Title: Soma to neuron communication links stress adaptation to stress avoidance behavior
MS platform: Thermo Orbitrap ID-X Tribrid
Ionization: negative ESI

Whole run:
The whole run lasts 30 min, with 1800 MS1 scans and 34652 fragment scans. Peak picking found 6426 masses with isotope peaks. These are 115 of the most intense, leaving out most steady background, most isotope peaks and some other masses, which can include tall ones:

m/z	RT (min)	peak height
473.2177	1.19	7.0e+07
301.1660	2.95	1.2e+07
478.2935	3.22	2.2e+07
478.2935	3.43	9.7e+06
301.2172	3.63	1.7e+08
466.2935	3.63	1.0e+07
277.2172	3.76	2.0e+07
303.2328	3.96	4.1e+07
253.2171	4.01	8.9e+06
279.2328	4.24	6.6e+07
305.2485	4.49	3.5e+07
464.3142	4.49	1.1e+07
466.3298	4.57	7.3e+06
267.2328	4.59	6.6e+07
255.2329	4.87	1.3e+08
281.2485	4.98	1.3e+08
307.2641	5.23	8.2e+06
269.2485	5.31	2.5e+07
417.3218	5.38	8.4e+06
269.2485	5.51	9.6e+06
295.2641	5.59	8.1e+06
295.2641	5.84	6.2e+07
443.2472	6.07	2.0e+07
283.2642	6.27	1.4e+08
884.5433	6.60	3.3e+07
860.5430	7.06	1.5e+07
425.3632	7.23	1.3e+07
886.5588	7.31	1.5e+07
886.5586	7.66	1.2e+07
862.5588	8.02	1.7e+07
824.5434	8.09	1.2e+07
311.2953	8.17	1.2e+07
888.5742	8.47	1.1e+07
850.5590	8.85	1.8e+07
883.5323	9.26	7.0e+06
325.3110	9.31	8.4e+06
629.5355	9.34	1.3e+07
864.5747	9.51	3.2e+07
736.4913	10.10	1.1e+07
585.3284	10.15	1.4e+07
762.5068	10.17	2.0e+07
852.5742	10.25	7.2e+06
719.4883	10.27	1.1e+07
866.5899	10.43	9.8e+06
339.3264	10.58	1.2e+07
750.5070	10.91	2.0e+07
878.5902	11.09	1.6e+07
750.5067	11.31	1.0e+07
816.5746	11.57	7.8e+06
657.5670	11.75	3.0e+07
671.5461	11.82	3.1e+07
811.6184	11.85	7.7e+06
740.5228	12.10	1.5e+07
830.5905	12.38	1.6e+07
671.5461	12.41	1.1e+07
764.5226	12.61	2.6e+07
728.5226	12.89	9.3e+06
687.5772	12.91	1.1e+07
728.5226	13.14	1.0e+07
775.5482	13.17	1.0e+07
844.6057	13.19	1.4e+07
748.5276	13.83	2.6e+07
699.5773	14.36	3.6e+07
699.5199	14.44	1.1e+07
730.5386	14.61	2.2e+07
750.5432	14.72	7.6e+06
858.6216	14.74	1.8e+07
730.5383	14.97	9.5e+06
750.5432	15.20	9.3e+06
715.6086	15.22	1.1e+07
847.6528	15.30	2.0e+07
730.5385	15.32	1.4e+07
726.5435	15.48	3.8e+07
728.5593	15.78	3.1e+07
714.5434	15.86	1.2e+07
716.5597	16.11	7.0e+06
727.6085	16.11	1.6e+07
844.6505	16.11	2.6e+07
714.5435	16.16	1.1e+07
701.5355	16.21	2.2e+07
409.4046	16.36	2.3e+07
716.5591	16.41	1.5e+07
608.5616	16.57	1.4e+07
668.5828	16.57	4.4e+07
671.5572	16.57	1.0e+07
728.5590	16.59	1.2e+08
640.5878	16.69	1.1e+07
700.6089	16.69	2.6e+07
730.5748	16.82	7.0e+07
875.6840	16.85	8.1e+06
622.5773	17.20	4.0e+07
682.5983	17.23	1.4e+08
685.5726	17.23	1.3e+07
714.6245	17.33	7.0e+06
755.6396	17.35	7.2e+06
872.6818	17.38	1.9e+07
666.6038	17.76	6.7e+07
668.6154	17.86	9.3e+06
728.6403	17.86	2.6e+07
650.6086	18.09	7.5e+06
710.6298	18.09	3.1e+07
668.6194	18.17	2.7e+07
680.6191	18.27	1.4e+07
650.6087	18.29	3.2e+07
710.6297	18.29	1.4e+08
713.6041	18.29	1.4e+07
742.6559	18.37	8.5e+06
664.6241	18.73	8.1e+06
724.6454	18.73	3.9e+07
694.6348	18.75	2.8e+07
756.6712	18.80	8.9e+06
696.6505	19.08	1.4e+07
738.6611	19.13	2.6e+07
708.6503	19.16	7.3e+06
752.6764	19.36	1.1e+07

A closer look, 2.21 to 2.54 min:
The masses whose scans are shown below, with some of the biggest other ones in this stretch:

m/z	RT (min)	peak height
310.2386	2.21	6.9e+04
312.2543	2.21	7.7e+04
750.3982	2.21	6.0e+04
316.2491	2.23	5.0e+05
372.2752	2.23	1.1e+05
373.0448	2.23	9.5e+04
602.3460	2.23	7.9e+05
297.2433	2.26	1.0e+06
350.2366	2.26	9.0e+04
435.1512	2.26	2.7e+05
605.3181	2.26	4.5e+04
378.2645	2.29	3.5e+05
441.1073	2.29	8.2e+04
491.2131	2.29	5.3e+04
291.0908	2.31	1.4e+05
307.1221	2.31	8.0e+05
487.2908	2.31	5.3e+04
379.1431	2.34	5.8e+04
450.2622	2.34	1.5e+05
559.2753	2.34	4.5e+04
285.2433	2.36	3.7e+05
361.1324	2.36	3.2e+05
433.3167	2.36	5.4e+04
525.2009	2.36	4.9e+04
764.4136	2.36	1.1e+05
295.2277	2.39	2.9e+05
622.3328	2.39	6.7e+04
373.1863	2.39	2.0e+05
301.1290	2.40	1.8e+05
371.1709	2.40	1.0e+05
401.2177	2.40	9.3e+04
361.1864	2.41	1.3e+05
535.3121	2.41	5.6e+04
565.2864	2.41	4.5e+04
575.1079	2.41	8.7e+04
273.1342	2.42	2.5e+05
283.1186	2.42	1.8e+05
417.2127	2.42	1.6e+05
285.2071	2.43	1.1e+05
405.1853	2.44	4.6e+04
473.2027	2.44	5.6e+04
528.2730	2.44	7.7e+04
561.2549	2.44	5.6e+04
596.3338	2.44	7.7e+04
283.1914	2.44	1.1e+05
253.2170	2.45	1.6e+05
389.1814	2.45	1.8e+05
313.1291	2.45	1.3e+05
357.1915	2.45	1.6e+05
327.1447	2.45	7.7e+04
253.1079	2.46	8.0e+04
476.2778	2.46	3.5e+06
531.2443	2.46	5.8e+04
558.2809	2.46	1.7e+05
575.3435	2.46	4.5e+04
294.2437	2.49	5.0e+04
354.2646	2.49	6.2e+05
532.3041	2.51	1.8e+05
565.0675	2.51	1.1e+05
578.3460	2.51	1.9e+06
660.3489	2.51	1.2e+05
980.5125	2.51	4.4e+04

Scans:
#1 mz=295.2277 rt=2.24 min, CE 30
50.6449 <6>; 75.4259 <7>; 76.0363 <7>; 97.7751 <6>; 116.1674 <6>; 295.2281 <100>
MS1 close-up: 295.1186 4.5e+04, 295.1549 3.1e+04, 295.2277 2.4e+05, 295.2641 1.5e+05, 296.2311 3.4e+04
Ion formula C18H31O3-; adduct and structure open. This scan alone may not settle the call.

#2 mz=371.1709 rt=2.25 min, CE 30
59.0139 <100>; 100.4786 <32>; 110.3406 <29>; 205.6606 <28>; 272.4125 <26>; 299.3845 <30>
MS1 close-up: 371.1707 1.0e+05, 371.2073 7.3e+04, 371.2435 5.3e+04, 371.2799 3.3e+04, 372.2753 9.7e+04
Ion formula C18H27O8-; adduct and structure open. This scan alone may not settle the call. Much of the strong signal is not assigned to this ion. The spectrum may be mixed.

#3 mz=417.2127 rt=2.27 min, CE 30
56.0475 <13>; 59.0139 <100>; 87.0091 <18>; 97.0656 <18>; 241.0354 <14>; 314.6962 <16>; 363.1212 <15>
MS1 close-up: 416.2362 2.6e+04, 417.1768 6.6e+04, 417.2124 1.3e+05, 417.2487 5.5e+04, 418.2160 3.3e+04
Ion formula C20H33O9-; adduct and structure open. (p = 0.97)

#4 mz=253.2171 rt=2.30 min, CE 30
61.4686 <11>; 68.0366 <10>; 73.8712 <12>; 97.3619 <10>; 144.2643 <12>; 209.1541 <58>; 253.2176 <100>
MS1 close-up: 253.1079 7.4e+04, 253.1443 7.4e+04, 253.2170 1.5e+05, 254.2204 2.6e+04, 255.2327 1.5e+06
Ion formula C16H29O2-; adduct and structure open. This scan alone may not settle the call. (p = 0.98) The spectrum may be mixed.

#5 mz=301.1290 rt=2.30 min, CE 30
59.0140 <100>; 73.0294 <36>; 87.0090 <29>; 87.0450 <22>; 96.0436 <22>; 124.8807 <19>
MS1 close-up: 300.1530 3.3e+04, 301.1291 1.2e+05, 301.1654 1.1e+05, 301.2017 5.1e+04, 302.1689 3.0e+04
Fragment formulas: 87.0450 C4H7O2-, 87.0090 C3H3O3-, 73.0294 C3H5O2-, 59.0140 C2H3O2-. Best ion formula, uncertain: C14H21O7-. (p = 0.62) The spectrum may be mixed.

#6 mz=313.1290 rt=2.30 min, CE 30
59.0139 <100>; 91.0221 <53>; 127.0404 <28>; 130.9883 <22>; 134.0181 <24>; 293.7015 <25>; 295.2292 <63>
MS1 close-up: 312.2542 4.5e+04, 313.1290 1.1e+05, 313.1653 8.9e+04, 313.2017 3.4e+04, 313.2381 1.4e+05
Ion formula C15H21O7-; adduct and structure open. This scan alone may not settle the call. The spectrum may be mixed.

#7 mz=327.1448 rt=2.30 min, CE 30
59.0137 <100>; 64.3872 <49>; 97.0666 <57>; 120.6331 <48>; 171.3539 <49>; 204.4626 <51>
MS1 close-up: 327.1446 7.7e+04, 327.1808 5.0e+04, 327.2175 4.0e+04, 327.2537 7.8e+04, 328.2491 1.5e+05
Best ion formula, uncertain: C16H23O7-. This scan alone may not settle the call. The spectrum may be mixed.

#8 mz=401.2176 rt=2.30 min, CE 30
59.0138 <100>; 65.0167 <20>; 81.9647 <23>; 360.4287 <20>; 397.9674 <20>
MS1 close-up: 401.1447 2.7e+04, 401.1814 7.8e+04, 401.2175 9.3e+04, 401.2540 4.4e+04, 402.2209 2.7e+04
Best ion formula, uncertain: C20H33O8-. (p = 0.68) The spectrum may be mixed.

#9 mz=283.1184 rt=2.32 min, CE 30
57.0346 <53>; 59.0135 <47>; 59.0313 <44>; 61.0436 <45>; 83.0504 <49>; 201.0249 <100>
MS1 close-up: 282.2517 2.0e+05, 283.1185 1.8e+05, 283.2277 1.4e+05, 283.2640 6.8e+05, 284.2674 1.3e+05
Ion formula C14H19O6-; adduct and structure open. This scan alone may not settle the call. The spectrum may be mixed.

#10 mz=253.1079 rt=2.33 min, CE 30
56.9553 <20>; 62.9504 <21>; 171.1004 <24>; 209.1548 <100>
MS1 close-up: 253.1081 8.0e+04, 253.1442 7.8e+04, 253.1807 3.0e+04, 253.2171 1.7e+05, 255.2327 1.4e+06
Best ion formula, uncertain: C13H17O5-. Another ion of the same compound would help confirm this. The spectrum may be mixed.

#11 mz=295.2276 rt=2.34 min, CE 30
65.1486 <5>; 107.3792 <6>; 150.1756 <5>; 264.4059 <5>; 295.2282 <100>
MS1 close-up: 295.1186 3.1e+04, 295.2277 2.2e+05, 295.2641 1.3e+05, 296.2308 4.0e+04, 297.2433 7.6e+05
Best ion formula, uncertain: C18H31O3-. This scan alone may not settle the call.

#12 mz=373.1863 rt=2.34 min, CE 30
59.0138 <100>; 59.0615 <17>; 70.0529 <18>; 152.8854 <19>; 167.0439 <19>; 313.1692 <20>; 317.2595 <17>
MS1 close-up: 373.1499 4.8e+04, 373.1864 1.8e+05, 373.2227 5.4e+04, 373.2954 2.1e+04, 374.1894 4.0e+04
Best ion formula, uncertain: C18H29O8-.

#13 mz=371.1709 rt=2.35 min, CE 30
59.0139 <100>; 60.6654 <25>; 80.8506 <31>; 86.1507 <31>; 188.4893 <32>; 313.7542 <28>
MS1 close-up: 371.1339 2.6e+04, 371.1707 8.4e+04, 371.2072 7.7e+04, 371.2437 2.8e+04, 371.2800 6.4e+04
Ion formula C18H27O8-; adduct and structure open. This scan alone may not settle the call. Much of the strong signal is not assigned to this ion. The spectrum may be mixed.

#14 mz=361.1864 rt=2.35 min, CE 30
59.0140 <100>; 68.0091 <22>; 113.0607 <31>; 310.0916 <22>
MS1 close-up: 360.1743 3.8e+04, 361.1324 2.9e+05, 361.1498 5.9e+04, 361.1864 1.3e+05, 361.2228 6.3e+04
Ion formula C17H29O8-; adduct and structure open. (p = 0.91)

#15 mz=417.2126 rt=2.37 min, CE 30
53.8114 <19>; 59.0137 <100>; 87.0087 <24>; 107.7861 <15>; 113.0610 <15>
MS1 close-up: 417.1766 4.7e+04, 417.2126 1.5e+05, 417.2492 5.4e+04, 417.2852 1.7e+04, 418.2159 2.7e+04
Peaks explained: 113.0610 C6H9O2-, 87.0087 C3H3O3-, 59.0137 C2H3O2-. Ion formula C20H33O9-; adduct and structure open. (p = 0.97)

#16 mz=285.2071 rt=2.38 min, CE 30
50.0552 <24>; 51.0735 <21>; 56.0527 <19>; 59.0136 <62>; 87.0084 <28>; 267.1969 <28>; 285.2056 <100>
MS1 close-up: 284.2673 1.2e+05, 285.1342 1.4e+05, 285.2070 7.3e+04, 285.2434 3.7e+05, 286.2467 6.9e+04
Ion formula C16H29O4-; adduct and structure open. (p = 1.00)

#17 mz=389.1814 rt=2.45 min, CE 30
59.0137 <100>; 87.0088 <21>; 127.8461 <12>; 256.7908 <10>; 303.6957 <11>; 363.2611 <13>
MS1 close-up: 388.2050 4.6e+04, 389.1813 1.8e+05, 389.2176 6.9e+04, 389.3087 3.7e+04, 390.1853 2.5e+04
Ion formula C18H29O9-; adduct and structure open. This scan alone may not settle the call. (p = 0.96)

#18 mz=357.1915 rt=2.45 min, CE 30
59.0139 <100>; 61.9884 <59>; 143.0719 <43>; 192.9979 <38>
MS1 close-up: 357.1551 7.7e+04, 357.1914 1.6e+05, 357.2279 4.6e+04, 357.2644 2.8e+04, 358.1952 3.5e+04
Best ion formula, uncertain: C18H29O7-. (p = 0.84) The spectrum may be mixed.

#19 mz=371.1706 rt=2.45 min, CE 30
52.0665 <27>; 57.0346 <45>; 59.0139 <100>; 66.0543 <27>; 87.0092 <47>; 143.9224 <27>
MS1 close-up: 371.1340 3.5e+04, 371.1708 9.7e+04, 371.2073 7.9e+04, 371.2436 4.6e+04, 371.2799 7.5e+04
Ion formula C18H27O8-; adduct and structure open. This scan alone may not settle the call. (p = 0.97) The spectrum may be mixed.

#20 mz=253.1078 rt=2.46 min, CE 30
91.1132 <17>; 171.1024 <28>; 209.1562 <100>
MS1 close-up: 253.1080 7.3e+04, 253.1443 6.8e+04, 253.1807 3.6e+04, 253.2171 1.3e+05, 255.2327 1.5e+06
Best ion formula, uncertain: C13H17O5-. Another ion of the same compound would help confirm this. The spectrum may be mixed.

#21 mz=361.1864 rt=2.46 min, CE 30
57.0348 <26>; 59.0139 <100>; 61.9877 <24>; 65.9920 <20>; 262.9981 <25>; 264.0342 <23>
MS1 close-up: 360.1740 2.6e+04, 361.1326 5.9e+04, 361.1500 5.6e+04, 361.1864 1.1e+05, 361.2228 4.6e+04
Peaks explained: 59.0139 C2H3O2-, 57.0348 C3H5O-. Best ion formula, uncertain: C17H29O8-. (p = 0.73) The spectrum may be mixed.

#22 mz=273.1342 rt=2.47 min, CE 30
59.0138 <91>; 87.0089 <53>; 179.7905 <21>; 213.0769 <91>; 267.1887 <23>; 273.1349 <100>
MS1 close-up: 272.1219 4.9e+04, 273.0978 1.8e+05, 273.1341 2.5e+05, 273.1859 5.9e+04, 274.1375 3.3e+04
Best ion formula, uncertain: C13H21O6-. (p = 0.86) The spectrum may be mixed.

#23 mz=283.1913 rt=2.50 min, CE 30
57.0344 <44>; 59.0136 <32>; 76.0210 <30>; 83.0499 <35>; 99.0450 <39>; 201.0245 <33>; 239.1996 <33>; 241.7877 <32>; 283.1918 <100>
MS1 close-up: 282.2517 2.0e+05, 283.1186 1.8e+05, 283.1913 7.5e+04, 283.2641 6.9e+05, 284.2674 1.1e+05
Assigned ions: 99.0450 C5H7O2-, 83.0499 C5H7O-, 57.0344 C3H5O-. Ion formula C16H27O4-; adduct and structure open. (p = 0.94)

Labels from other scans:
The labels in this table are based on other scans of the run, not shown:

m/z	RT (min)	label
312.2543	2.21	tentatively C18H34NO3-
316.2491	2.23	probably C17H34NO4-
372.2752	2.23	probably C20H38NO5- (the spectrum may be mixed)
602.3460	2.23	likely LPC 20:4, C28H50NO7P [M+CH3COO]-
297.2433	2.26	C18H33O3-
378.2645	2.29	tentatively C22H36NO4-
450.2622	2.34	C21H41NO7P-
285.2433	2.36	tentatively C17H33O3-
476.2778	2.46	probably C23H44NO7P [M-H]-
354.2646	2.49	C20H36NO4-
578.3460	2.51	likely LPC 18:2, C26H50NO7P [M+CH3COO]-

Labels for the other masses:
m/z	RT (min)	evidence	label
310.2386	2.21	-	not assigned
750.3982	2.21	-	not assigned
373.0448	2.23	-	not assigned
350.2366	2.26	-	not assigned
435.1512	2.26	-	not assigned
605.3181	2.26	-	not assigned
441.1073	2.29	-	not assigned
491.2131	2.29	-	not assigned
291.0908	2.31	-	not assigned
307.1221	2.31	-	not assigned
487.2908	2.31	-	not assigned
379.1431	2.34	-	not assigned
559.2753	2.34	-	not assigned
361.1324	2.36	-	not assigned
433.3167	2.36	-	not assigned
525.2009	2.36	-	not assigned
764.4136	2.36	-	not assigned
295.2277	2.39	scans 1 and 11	probably C18H31O3-
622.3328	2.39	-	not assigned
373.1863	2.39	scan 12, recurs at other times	tentatively C18H29O8- (perhaps background, or a peak's tail)
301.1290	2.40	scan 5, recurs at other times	tentatively C14H21O7- (the spectrum may be mixed) (perhaps background, or a peak's tail)
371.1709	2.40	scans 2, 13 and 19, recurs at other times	probably C18H27O8- (the spectrum may be mixed) (perhaps background, or a peak's tail)
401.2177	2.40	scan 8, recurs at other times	tentatively C20H33O8- (the spectrum may be mixed) (perhaps background, or a peak's tail)
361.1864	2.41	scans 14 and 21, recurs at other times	C17H29O8- (perhaps background, or a peak's tail)
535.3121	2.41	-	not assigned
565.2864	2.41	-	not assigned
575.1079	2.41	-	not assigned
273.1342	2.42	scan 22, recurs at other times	tentatively C13H21O6- (the spectrum may be mixed) (perhaps background, or a peak's tail)
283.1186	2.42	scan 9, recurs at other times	probably C14H19O6- (the spectrum may be mixed) (perhaps background, or a peak's tail)
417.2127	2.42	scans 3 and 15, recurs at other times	C20H33O9- (perhaps background, or a peak's tail)
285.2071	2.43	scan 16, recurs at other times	C16H29O4- (perhaps background, or a peak's tail)
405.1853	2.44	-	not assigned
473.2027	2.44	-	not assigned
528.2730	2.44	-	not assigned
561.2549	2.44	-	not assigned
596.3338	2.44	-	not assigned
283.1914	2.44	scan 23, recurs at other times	C16H27O4- (perhaps background, or a peak's tail)
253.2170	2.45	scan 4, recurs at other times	probably C16H29O2- (the spectrum may be mixed) (perhaps background, or a peak's tail)
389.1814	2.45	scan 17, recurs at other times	probably C18H29O9- (perhaps background, or a peak's tail)
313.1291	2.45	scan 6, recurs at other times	probably C15H21O7- (the spectrum may be mixed) (perhaps background, or a peak's tail)
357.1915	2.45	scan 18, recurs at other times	tentatively C18H29O7- (the spectrum may be mixed) (perhaps background, or a peak's tail)
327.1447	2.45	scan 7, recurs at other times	tentatively C16H23O7- (the spectrum may be mixed) (perhaps background, or a peak's tail)
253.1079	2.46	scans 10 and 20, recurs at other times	tentatively C13H17O5- (the spectrum may be mixed) (perhaps background, or a peak's tail)
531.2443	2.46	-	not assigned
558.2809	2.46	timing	probably [M-H+CH3COONa]- of the molecule that gives 476.2778 (C23H44NO7P)
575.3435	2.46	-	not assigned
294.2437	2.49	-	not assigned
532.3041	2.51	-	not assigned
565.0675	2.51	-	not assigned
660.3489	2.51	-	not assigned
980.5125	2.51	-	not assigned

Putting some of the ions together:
- At 2.46 min, 2 masses probably come from one molecule, C23H44NO7P: 476.2778 [M-H]- and 558.2809 [M-H+CH3COONa]-.